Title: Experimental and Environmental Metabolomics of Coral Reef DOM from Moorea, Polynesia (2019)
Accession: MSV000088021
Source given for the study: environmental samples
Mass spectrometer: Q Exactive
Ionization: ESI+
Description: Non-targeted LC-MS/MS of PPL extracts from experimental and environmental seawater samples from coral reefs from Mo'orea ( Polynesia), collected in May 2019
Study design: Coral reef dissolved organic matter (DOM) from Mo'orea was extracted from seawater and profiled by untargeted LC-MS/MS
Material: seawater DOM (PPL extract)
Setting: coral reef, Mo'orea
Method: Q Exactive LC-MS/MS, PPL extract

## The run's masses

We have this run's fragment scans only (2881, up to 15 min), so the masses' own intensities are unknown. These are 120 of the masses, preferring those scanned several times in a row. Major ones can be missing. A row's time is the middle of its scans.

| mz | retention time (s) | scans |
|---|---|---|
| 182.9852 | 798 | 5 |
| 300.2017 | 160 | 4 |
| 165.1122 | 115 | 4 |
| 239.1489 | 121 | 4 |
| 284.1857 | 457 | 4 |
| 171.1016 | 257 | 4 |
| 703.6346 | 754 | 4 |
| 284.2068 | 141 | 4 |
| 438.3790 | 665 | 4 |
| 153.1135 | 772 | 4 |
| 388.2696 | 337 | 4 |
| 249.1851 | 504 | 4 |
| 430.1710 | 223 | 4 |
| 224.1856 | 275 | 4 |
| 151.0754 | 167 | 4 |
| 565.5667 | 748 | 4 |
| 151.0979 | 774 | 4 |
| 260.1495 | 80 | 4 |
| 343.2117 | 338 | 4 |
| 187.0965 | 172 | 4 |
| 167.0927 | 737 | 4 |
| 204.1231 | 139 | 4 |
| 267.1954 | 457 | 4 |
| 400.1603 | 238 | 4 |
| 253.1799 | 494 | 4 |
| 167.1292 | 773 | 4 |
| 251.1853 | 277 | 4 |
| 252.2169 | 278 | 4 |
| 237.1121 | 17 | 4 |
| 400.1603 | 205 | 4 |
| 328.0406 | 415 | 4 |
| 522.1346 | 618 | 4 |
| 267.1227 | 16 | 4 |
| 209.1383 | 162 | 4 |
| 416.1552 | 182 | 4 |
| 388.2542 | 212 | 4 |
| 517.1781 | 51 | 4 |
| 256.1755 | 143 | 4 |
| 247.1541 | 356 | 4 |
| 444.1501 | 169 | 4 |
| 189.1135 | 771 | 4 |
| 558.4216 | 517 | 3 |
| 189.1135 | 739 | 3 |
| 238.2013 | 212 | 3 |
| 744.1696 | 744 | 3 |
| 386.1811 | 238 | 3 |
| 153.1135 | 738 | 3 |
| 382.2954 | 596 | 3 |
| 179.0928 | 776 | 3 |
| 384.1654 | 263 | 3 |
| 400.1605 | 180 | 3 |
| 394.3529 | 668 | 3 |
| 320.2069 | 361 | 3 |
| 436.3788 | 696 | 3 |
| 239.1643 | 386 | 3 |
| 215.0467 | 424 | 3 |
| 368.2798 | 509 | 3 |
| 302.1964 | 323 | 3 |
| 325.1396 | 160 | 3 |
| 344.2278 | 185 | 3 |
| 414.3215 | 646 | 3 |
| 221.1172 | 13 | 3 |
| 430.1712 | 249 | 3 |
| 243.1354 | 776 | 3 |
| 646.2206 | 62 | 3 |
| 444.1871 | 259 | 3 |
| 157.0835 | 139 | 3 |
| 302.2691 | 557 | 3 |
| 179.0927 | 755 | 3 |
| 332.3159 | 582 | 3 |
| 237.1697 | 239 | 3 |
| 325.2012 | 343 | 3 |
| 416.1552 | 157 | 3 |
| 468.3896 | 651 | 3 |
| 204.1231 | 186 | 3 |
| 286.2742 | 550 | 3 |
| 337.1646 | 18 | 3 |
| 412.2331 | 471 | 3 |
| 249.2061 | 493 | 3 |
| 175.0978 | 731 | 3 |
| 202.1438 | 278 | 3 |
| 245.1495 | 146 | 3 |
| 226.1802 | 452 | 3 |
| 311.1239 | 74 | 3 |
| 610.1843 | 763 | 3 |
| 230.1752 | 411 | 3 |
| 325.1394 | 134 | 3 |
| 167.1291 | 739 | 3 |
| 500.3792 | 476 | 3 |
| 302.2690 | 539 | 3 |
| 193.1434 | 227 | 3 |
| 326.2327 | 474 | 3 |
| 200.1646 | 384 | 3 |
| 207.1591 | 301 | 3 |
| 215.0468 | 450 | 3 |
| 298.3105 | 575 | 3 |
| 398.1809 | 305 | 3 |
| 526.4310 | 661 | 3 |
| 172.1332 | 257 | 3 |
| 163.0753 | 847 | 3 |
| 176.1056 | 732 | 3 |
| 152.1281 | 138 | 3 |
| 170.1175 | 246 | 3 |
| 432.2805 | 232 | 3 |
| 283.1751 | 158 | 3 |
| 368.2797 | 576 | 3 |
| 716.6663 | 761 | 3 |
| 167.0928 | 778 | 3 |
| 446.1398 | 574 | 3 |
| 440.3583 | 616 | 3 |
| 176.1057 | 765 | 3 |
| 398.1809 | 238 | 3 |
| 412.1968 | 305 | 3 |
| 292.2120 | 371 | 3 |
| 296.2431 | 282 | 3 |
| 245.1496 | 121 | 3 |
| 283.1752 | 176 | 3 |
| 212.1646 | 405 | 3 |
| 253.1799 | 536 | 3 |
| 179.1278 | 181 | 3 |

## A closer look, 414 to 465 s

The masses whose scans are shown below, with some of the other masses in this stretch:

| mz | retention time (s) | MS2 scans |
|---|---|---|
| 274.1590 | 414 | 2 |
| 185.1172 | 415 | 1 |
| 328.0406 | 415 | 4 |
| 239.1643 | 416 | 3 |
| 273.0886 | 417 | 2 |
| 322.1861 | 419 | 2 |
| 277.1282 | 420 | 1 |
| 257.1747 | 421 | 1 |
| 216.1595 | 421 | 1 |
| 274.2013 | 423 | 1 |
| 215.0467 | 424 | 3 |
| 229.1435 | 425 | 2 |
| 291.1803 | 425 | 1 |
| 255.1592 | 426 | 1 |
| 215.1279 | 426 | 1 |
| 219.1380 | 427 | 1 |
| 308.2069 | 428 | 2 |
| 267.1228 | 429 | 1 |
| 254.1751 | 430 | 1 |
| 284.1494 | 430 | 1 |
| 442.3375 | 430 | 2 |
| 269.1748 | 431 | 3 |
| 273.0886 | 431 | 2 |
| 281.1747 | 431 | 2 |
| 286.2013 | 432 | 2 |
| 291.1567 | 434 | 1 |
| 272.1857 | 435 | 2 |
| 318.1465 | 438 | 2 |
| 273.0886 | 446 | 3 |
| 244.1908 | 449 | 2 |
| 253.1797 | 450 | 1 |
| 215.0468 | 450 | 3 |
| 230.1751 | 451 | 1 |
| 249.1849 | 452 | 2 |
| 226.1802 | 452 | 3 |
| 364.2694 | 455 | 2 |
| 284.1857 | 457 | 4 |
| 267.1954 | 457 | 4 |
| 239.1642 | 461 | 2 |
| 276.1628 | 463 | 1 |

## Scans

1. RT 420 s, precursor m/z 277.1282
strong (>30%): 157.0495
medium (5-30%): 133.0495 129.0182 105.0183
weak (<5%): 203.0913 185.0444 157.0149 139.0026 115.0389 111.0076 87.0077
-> Level 2: Triethyl citrate | C12H20O7 | [M+H]+ | CCOC(=O)CC(O)(CC(=O)OCC)C(=O)OCC. Belongs to Organic acids and derivatives > Carboxylic acids and derivatives.
Peaks:
- 87.0077: C3H3O3+ (loss of C9H18O4)
- 105.0183: C3H5O4+ (loss of C9H16O3)
- 111.0076: C5H3O3+
- 115.0389: C5H7O3+ (loss of C7H14O4)
- 129.0182: C5H5O4+ (loss of C7H16O3)
- 133.0495: C5H9O4+ (loss of C7H12O3)
- 157.0495: C7H9O4+ (loss of C5H12O3)
- 203.0913: C9H15O5+ (loss of C3H6O2)

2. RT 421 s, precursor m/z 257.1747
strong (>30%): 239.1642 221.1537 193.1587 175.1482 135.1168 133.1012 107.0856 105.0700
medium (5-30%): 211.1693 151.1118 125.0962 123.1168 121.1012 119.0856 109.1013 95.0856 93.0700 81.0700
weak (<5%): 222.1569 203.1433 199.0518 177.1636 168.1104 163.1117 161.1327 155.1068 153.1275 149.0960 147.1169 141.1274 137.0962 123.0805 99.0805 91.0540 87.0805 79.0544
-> Composition C14H25O4+; not identified further. Confidence 1.00.
Peaks:
- 81.0700: C6H9+ (loss of C8H16O4)
- 87.0805: C5H11O+ (loss of C9H14O3)
- 93.0700: C7H9+ (loss of C7H16O4)
- 95.0856: C7H11+ (loss of C7H14O4)
- 105.0700: C8H9+
- 107.0856: C8H11+ (loss of C6H14O4)
- 109.1013: C8H13+ (loss of C6H12O4)
- 119.0856: C9H11+
- 123.1168: C9H15+ (loss of C5H10O4)
- 125.0962: C8H13O+ (loss of C6H12O3)
- 133.1012: C10H13+
- 135.1168: C10H15+ (loss of C4H10O4)
- 137.0962: C9H13O+ (loss of C5H12O3)
- 151.1118: C10H15O+ (loss of C4H10O3)
- 153.1275: C10H17O+ (loss of C4H8O3)
- 175.1482: C13H19+
- 193.1587: C13H21O+ (loss of CH2O2 + H2O)
- 211.1693: C13H23O2+ (loss of CH2O2)
- 221.1537: C14H21O2+ (loss of 2 H2O)
- 239.1642: C14H23O3+ (loss of H2O)

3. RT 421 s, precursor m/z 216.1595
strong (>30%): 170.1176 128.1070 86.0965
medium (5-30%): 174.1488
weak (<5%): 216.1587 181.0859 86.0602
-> C11H21NO3, seen as [M+H]+; assigned to Ethyl 3-(N-butylacetamido)propionate, CCCCN(CCC(=O)OCC)C(C)=O. Confidence 0.96. Likely class: Carboxylic acids and derivatives.
Candidates for C11H21NO3 [M+H]+, with the chance of each:
- 96% Ethyl 3-(N-butylacetamido)propionate, CCCCN(CCC(=O)OCC)C(C)=O
- 4% not listed
Peaks:
- 86.0965: C5H12N+ (loss of C6H10O3)
- 128.1070: C7H14NO+ (loss of C4H8O2)
- 170.1176: C9H16NO2+ (loss of C2H6O)
- 174.1488: C9H20NO2+ (loss of C2H2O)
- 216.1587: C11H22NO3+ (precursor)

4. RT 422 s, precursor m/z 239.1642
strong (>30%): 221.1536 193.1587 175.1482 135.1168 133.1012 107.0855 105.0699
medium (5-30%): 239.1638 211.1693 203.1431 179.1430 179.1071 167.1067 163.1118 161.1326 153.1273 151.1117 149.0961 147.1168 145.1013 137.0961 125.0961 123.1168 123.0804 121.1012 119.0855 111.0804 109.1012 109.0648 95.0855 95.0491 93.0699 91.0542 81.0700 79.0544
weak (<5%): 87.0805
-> Composition C14H23O3+; not identified further. Confidence 1.00.
Peaks:
- 79.0544: C6H7+ (loss of C8H16O3)
- 81.0700: C6H9+ (loss of C8H14O3)
- 87.0805: C5H11O+ (loss of C9H12O2)
- 91.0542: C7H7+ (loss of C7H16O3)
- 93.0699: C7H9+ (loss of C7H14O3)
- 95.0491: C6H7O+ (loss of C8H16O2)
- 95.0855: C7H11+ (loss of C7H12O3)
- 105.0699: C8H9+ (loss of C6H14O3)
- 107.0855: C8H11+ (loss of C6H12O3)
- 109.0648: C7H9O+ (loss of C7H14O2)
- 109.1012: C8H13+ (loss of C6H10O3)
- 111.0804: C7H11O+ (loss of C7H12O2)
- 119.0855: C9H11+ (loss of C5H12O3)
- 123.1168: C9H15+ (loss of C5H8O3)
- 125.0961: C8H13O+ (loss of C6H10O2)
- 133.1012: C10H13+ (loss of C4H10O3)
- 135.1168: C10H15+ (loss of C4H8O3)
- 137.0961: C9H13O+ (loss of C5H10O2)
- 145.1013: C11H13+
- 147.1168: C11H15+ (loss of C3H8O3)
- 149.0961: C10H13O+ (loss of C4H10O2)
- 151.1117: C10H15O+ (loss of C4H8O2)
- 153.1273: C10H17O+ (loss of C4H6O2)
- 161.1326: C12H17+ (loss of C2H6O3)
- 163.1118: C11H15O+ (loss of C3H8O2)
- 167.1067: C10H15O2+ (loss of C4H8O)
- 175.1482: C13H19+ (loss of CH2O2 + H2O)
- 179.1071: C11H15O2+ (loss of C3H8O)
- 179.1430: C12H19O+ (loss of C2H4O2)
- 193.1587: C13H21O+ (loss of CH2O2)
- 203.1431: C14H19O+ (loss of 2 H2O)
- 211.1693: C13H23O2+ (loss of CO)
- 221.1536: C14H21O2+ (loss of H2O)
- 239.1638: C14H23O3+ (precursor)

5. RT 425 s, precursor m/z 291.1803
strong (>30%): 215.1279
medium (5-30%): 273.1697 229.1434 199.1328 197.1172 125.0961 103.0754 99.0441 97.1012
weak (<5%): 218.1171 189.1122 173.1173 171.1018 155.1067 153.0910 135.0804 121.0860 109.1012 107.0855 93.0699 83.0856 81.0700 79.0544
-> Likely formula C14H26O6 ([M+H]+, ion C14H27O6+). Confidence 1.00.
Candidates for C14H26O6 [M+H]+, with the chance of each:
- 10% O=C(CCCCCCCC(=O)OCCCO)OCCO (in silico)
- 5% COCCOCCOC(=O)CCCCCCCC(=O)O (in silico)
- 85% not listed
Peaks:
- 83.0856: C6H11+
- 97.1012: C7H13+ (loss of C7H14O6)
- 99.0441: C5H7O2+ (loss of C9H20O4)
- 103.0754: C5H11O2+ (loss of C9H16O4)
- 107.0855: C8H11+
- 109.1012: C8H13+ (loss of C6H14O6)
- 125.0961: C8H13O+ (loss of C6H14O5)
- 189.1122: C9H17O4+ (loss of C5H10O2)
- 197.1172: C11H17O3+
- 199.1328: C11H19O3+ (loss of C3H8O3)
- 215.1279: C11H19O4+ (loss of C3H8O2)
- 229.1434: C12H21O4+ (loss of C2H6O2)
- 273.1697: C14H25O5+ (loss of H2O)

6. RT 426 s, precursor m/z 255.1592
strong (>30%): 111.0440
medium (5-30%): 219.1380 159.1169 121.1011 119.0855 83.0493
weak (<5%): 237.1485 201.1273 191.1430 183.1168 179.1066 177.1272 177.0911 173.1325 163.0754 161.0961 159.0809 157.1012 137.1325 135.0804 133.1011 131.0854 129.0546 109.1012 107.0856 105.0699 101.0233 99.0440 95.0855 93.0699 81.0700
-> Composition C14H23O4+; not identified further. Confidence 1.00.
Peaks:
- 81.0700: C6H9+ (loss of C8H14O4)
- 83.0493: C5H7O+ (loss of C9H16O3)
- 111.0440: C6H7O2+ (loss of C8H16O2)
- 119.0855: C9H11+ (loss of C5H12O4)
- 129.0546: C6H9O3+ (loss of C8H14O)
- 133.1011: C10H13+ (loss of C4H10O4)
- 157.1012: C12H13+
- 159.1169: C12H15+
- 179.1066: C11H15O2+ (loss of C3H8O2)
- 183.1168: C14H15+
- 201.1273: C14H17O+ (loss of 3 H2O)
- 219.1380: C14H19O2+ (loss of 2 H2O)

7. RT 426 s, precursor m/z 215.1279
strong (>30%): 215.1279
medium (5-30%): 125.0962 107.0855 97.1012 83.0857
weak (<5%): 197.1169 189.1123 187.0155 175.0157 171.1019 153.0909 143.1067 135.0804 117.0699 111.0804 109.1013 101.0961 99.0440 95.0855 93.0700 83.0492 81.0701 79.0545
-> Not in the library, but it fragments like Azelaic acid (O=C(O)CCCCCCCC(=O)O) offset by +26.0157 = +C2H2. So [M+H]+ of C11H18O4. Suggests C2H2 more (two carbons and a double bond). The formula is firmer than the structure.
Peaks:
- 79.0545: C6H7+ (loss of C5H12O4)
- 81.0701: C6H9+ (loss of C5H10O4)
- 83.0492: C5H7O+ (loss of C6H12O3)
- 83.0857: C6H11+ (loss of C5H8O4)
- 93.0700: C7H9+ (loss of C4H10O4)
- 95.0855: C7H11+ (loss of C4H8O4)
- 97.1012: C7H13+ (loss of C4H6O4)
- 99.0440: C5H7O2+ (loss of C6H12O2)
- 101.0961: C6H13O+ (loss of C5H6O3)
- 107.0855: C8H11+ (loss of C3H8O4)
- 109.1013: C8H13+ (loss of C3H6O4)
- 111.0804: C7H11O+ (loss of C4H8O3)
- 117.0699: C9H9+
- 125.0962: C8H13O+ (loss of C3H6O3)
- 135.0804: C9H11O+
- 143.1067: C8H15O2+ (loss of C3H4O2)
- 153.0909: C9H13O2+ (loss of C2H6O2)
- 171.1019: C9H15O3+ (loss of C2H4O)
- 189.1123: C9H17O4+ (loss of C2H2)
- 197.1169: C11H17O3+ (loss of H2O)
- 215.1279: C11H19O4+ (precursor)

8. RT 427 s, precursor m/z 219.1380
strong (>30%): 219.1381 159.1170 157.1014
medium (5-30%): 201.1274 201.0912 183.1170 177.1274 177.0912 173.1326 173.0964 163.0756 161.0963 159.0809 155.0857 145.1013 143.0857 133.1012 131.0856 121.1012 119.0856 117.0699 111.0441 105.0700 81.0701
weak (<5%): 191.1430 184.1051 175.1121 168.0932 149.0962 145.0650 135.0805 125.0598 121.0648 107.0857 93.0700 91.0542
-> Composition C14H19O2+; not identified further. May be an in-source fragment. Confidence 1.00.
Peaks:
- 81.0701: C6H9+ (loss of C8H10O2)
- 93.0700: C7H9+ (loss of C7H10O2)
- 105.0700: C8H9+ (loss of C6H10O2)
- 111.0441: C6H7O2+ (loss of C8H12)
- 117.0699: C9H9+ (loss of C5H10O2)
- 119.0856: C9H11+ (loss of C5H8O2)
- 131.0856: C10H11+ (loss of C4H8O2)
- 133.1012: C10H13+ (loss of C4H6O2)
- 143.0857: C11H11+ (loss of C3H8O2)
- 145.0650: C10H9O+ (loss of C4H10O)
- 145.1013: C11H13+ (loss of C3H6O2)
- 149.0962: C10H13O+ (loss of C4H6O)
- 155.0857: C12H11+
- 157.1014: C12H13+ (loss of C2H6O2)
- 159.0809: C11H11O+ (loss of C3H8O)
- 159.1170: C12H15+ (loss of C2H4O2)
- 161.0963: C11H13O+ (loss of C3H6O)
- 163.0756: C10H11O2+ (loss of C4H8)
- 173.0964: C12H13O+ (loss of C2H6O)
- 173.1326: C13H17+ (loss of CH2O2)
- 177.0912: C11H13O2+ (loss of C3H6)
- 177.1274: C12H17O+ (loss of C2H2O)
- 183.1170: C14H15+ (loss of 2 H2O)
- 201.1274: C14H17O+ (loss of H2O)
- 219.1381: C14H19O2+ (precursor)

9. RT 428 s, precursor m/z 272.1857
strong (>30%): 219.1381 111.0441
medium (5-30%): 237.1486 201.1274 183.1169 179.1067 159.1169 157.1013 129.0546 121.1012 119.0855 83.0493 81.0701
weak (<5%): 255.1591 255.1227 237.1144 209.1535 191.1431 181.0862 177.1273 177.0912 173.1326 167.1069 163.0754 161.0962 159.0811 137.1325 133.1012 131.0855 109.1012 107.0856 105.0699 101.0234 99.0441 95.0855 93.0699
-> Composition C14H26NO4+; not identified further. Confidence 1.00.
Peaks:
- 81.0701: C6H9+ (loss of C8H17NO4)
- 83.0493: C5H7O+ (loss of C9H19NO3)
- 99.0441: C5H7O2+ (loss of C9H19NO2)
- 109.1012: C8H13+ (loss of C6H13NO4)
- 111.0441: C6H7O2+ (loss of C8H19NO2)
- 119.0855: C9H11+
- 129.0546: C6H9O3+ (loss of C8H17NO)
- 133.1012: C10H13+
- 157.1013: C12H13+
- 159.1169: C12H15+
- 161.0962: C11H13O+
- 177.0912: C11H13O2+
- 177.1273: C12H17O+
- 179.1067: C11H15O2+
- 183.1169: C14H15+
- 201.1274: C14H17O+
- 219.1381: C14H19O2+ (loss of 2 H2O + NH3)
- 237.1486: C14H21O3+ (loss of H2O + NH3)

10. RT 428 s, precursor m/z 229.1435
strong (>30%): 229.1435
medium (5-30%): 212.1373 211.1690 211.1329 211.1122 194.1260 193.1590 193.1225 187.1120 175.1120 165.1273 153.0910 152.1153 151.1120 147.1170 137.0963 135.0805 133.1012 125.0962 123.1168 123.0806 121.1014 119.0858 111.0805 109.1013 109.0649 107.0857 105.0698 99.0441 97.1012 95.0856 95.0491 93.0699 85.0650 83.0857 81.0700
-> Likely formula C12H20O4 ([M+H]+, ion C12H21O4+). Confidence 0.78.
Peaks:
- 81.0700: C6H9+ (loss of C6H12O4)
- 83.0857: C6H11+ (loss of C6H10O4)
- 85.0650: C5H9O+ (loss of C7H12O3)
- 93.0699: C7H9+ (loss of C5H12O4)
- 95.0491: C6H7O+ (loss of C6H14O3)
- 95.0856: C7H11+ (loss of C5H10O4)
- 97.1012: C7H13+ (loss of C5H8O4)
- 99.0441: C5H7O2+ (loss of C7H14O2)
- 105.0698: C8H9+
- 107.0857: C8H11+ (loss of C4H10O4)
- 109.0649: C7H9O+ (loss of C5H12O3)
- 109.1013: C8H13+ (loss of C4H8O4)
- 111.0805: C7H11O+ (loss of C5H10O3)
- 119.0858: C9H11+
- 123.1168: C9H15+ (loss of C3H6O4)
- 125.0962: C8H13O+ (loss of C4H8O3)
- 133.1012: C10H13+
- 135.0805: C9H11O+
- 137.0963: C9H13O+ (loss of C3H8O3)
- 147.1170: C11H15+
- 151.1120: C10H15O+ (loss of C2H6O3)
- 153.0910: C9H13O2+ (loss of C3H8O2)
- 165.1273: C11H17O+ (loss of CH2O2 + H2O)
- 175.1120: C12H15O+ (loss of 3 H2O)
- 193.1225: C12H17O2+ (loss of 2 H2O)
- 211.1329: C12H19O3+ (loss of H2O)
- 229.1435: C12H21O4+ (precursor)

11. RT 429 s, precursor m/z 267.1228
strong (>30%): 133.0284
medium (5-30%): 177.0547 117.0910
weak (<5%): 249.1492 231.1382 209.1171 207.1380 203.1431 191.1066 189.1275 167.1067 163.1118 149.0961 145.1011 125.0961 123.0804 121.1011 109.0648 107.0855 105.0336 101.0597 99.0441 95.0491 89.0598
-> Likely formula C14H18O5 ([M+H]+, ion C14H19O5+). Confidence 0.99.
Peaks:
- 101.0597: C5H9O2+ (loss of C9H10O3)
- 117.0910: C6H13O2+ (loss of C8H6O3)
- 133.0284: C8H5O2+ (loss of C6H14O3)
- 167.1067: C10H15O2+ (loss of C4H4O3)
- 177.0547: C10H9O3+ (loss of C4H10O2)

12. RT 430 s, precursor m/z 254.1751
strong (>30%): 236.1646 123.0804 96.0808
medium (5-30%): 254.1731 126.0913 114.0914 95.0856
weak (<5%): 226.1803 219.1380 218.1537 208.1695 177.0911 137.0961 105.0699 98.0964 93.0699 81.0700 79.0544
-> Composition C14H24NO3+; not identified further. Confidence 1.00.
Peaks:
- 95.0856: C7H11+ (loss of C7H13NO3)
- 96.0808: C6H10N+ (loss of C8H14O3)
- 98.0964: C6H12N+ (loss of C8H12O3)
- 114.0914: C6H12NO+ (loss of C8H12O2)
- 126.0913: C7H12NO+ (loss of C7H12O2)
- 219.1380: C14H19O2+ (loss of H2O + NH3)
- 236.1646: C14H22NO2+ (loss of H2O)
- 254.1731: C14H24NO3+ (precursor)

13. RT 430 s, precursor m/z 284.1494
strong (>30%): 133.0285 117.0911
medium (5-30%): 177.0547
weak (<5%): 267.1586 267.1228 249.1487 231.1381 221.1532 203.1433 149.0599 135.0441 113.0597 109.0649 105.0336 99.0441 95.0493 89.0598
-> Elutes with scan 11, and together they fit one molecule, C14H18O5, as [M+H]+ there and [M+NH4]+ here. That would make the ion C14H22NO5+.
Peaks:
- 117.0911: C6H13O2+ (loss of C8H9NO3)
- 133.0285: C8H5O2+
- 267.1228: C14H19O5+ (loss of NH3)

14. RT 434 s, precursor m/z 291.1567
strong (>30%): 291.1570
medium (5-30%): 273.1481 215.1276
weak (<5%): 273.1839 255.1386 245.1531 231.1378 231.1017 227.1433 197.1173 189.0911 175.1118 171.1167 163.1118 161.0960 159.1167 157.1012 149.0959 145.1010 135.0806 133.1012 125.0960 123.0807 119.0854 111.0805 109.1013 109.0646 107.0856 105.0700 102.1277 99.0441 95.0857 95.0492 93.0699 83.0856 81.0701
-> Composition C15H24NaO4+; not identified further. Another ion of the same compound would help confirm this. Confidence 0.96.
Peaks:
- 81.0701: C6H9+
- 83.0856: C6H11+
- 93.0699: C7H9+ (loss of C8H15NaO4)
- 95.0492: C6H7O+ (loss of C9H17NaO3)
- 95.0857: C7H11+ (loss of C8H13NaO4)
- 99.0441: C5H7O2+ (loss of C10H17NaO2)
- 105.0700: C8H9+ (loss of C7H15NaO4)
- 107.0856: C8H11+ (loss of C7H13NaO4)
- 109.0646: C7H9O+ (loss of C8H15NaO3)
- 109.1013: C8H13+ (loss of C7H11NaO4)
- 111.0805: C7H11O+ (loss of C8H13NaO3)
- 119.0854: C9H11+ (loss of C6H13NaO4)
- 125.0960: C8H13O+ (loss of C7H11NaO3)
- 133.1012: C10H13+ (loss of C5H11NaO4)
- 135.0806: C9H11O+ (loss of C6H13NaO3)
- 145.1010: C11H13+
- 149.0959: C10H13O+ (loss of C5H11NaO3)
- 157.1012: C12H13+
- 159.1167: C12H15+
- 161.0960: C11H13O+
- 163.1118: C11H15O+ (loss of C4H9NaO3)
- 171.1167: C13H15+
- 175.1118: C12H15O+
- 189.0911: C12H13O2+
- 197.1173: C11H17O3+ (loss of C4H7NaO)
- 215.1276: C11H19O4+ (loss of C4H5Na)
- 231.1378: C15H19O2+
- 291.1570: C15H24NaO4+ (precursor)

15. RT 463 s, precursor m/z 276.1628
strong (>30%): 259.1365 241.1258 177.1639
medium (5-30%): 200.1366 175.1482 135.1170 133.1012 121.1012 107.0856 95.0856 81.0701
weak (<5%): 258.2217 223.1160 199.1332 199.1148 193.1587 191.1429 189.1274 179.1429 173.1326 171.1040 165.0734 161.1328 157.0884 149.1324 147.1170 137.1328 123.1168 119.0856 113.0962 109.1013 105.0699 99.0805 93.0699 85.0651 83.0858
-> Likely formula C13H22O3S ([M+NH4]+, ion C13H26NO3S+). Confidence 0.96.
Peaks:
- 81.0701: C6H9+ (loss of C7H17NO3S)
- 95.0856: C7H11+ (loss of C6H15NO3S)
- 107.0856: C8H11+
- 119.0856: C9H11+
- 133.1012: C10H13+
- 135.1170: C10H15+
- 175.1482: C13H19+
- 177.1639: C13H21+
- 241.1258: C13H21O2S+ (loss of H2O + NH3)
- 259.1365: C13H23O3S+ (loss of NH3)

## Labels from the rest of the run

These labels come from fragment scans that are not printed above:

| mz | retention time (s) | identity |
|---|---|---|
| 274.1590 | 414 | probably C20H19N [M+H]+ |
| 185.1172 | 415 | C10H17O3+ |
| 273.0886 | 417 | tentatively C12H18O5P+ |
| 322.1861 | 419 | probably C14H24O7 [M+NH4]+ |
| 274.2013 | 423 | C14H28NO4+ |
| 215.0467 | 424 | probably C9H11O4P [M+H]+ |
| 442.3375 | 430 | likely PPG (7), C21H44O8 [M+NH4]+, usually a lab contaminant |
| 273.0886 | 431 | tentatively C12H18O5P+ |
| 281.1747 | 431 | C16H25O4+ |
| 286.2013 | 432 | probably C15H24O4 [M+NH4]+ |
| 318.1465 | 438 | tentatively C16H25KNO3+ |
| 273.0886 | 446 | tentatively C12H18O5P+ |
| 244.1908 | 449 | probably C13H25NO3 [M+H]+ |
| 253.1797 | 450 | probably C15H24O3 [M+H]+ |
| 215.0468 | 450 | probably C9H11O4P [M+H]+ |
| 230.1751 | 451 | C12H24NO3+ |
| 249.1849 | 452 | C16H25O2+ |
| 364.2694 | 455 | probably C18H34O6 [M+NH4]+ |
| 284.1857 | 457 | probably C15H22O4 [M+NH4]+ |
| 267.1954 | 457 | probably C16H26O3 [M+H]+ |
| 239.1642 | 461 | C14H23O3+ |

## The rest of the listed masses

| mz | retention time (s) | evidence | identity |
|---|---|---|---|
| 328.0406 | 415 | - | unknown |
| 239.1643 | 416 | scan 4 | C14H23O3+ |
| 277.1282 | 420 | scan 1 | putatively Triethyl citrate, C12H20O7 [M+H]+, usually a lab contaminant |
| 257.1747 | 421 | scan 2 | C14H25O4+ |
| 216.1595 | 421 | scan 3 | Ethyl 3-(N-butylacetamido)propionate, C11H21NO3 [M+H]+ |
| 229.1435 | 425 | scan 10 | probably C12H20O4 [M+H]+ |
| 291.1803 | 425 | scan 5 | probably C14H26O6 [M+H]+ |
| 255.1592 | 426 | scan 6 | C14H23O4+ |
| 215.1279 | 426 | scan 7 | probably C11H18O4 [M+H]+ |
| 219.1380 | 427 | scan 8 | C14H19O2+ |
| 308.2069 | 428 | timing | probably [M+NH4]+ of the molecule that gives 291.1803 (C14H26O6) |
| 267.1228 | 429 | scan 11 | probably C14H18O5 [M+H]+ |
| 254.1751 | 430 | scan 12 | C14H24NO3+ |
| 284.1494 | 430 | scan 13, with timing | probably [M+NH4]+ of the molecule that gives 267.1228 (C14H18O5) |
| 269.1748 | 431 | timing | probably [M+H]+ of the molecule that gives 286.2013 (C15H24O4) |
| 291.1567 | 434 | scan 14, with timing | probably [M+Na]+ of the molecule that gives 286.2013 (C15H24O4) |
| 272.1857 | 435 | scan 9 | C14H26NO4+ |
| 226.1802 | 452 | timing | probably [M+H-H2O]+ of the molecule that gives 244.1908 (C13H25NO3) |
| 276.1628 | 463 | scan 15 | probably C13H22O3S [M+NH4]+ |

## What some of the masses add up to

- At 425 s, 2 masses probably come from one molecule, C14H26O6: 291.1803 [M+H]+ and 308.2069 [M+NH4]+.
- At 429 s, 2 masses probably come from one molecule, C14H18O5: 267.1228 [M+H]+ and 284.1494 [M+NH4]+.
- At 432 s, 3 masses probably come from one molecule, C15H24O4: 286.2013 [M+NH4]+, 269.1748 [M+H]+ and 291.1567 [M+Na]+.
- At 449 s, 2 masses probably come from one molecule, C13H25NO3: 244.1908 [M+H]+ and 226.1802 [M+H-H2O]+.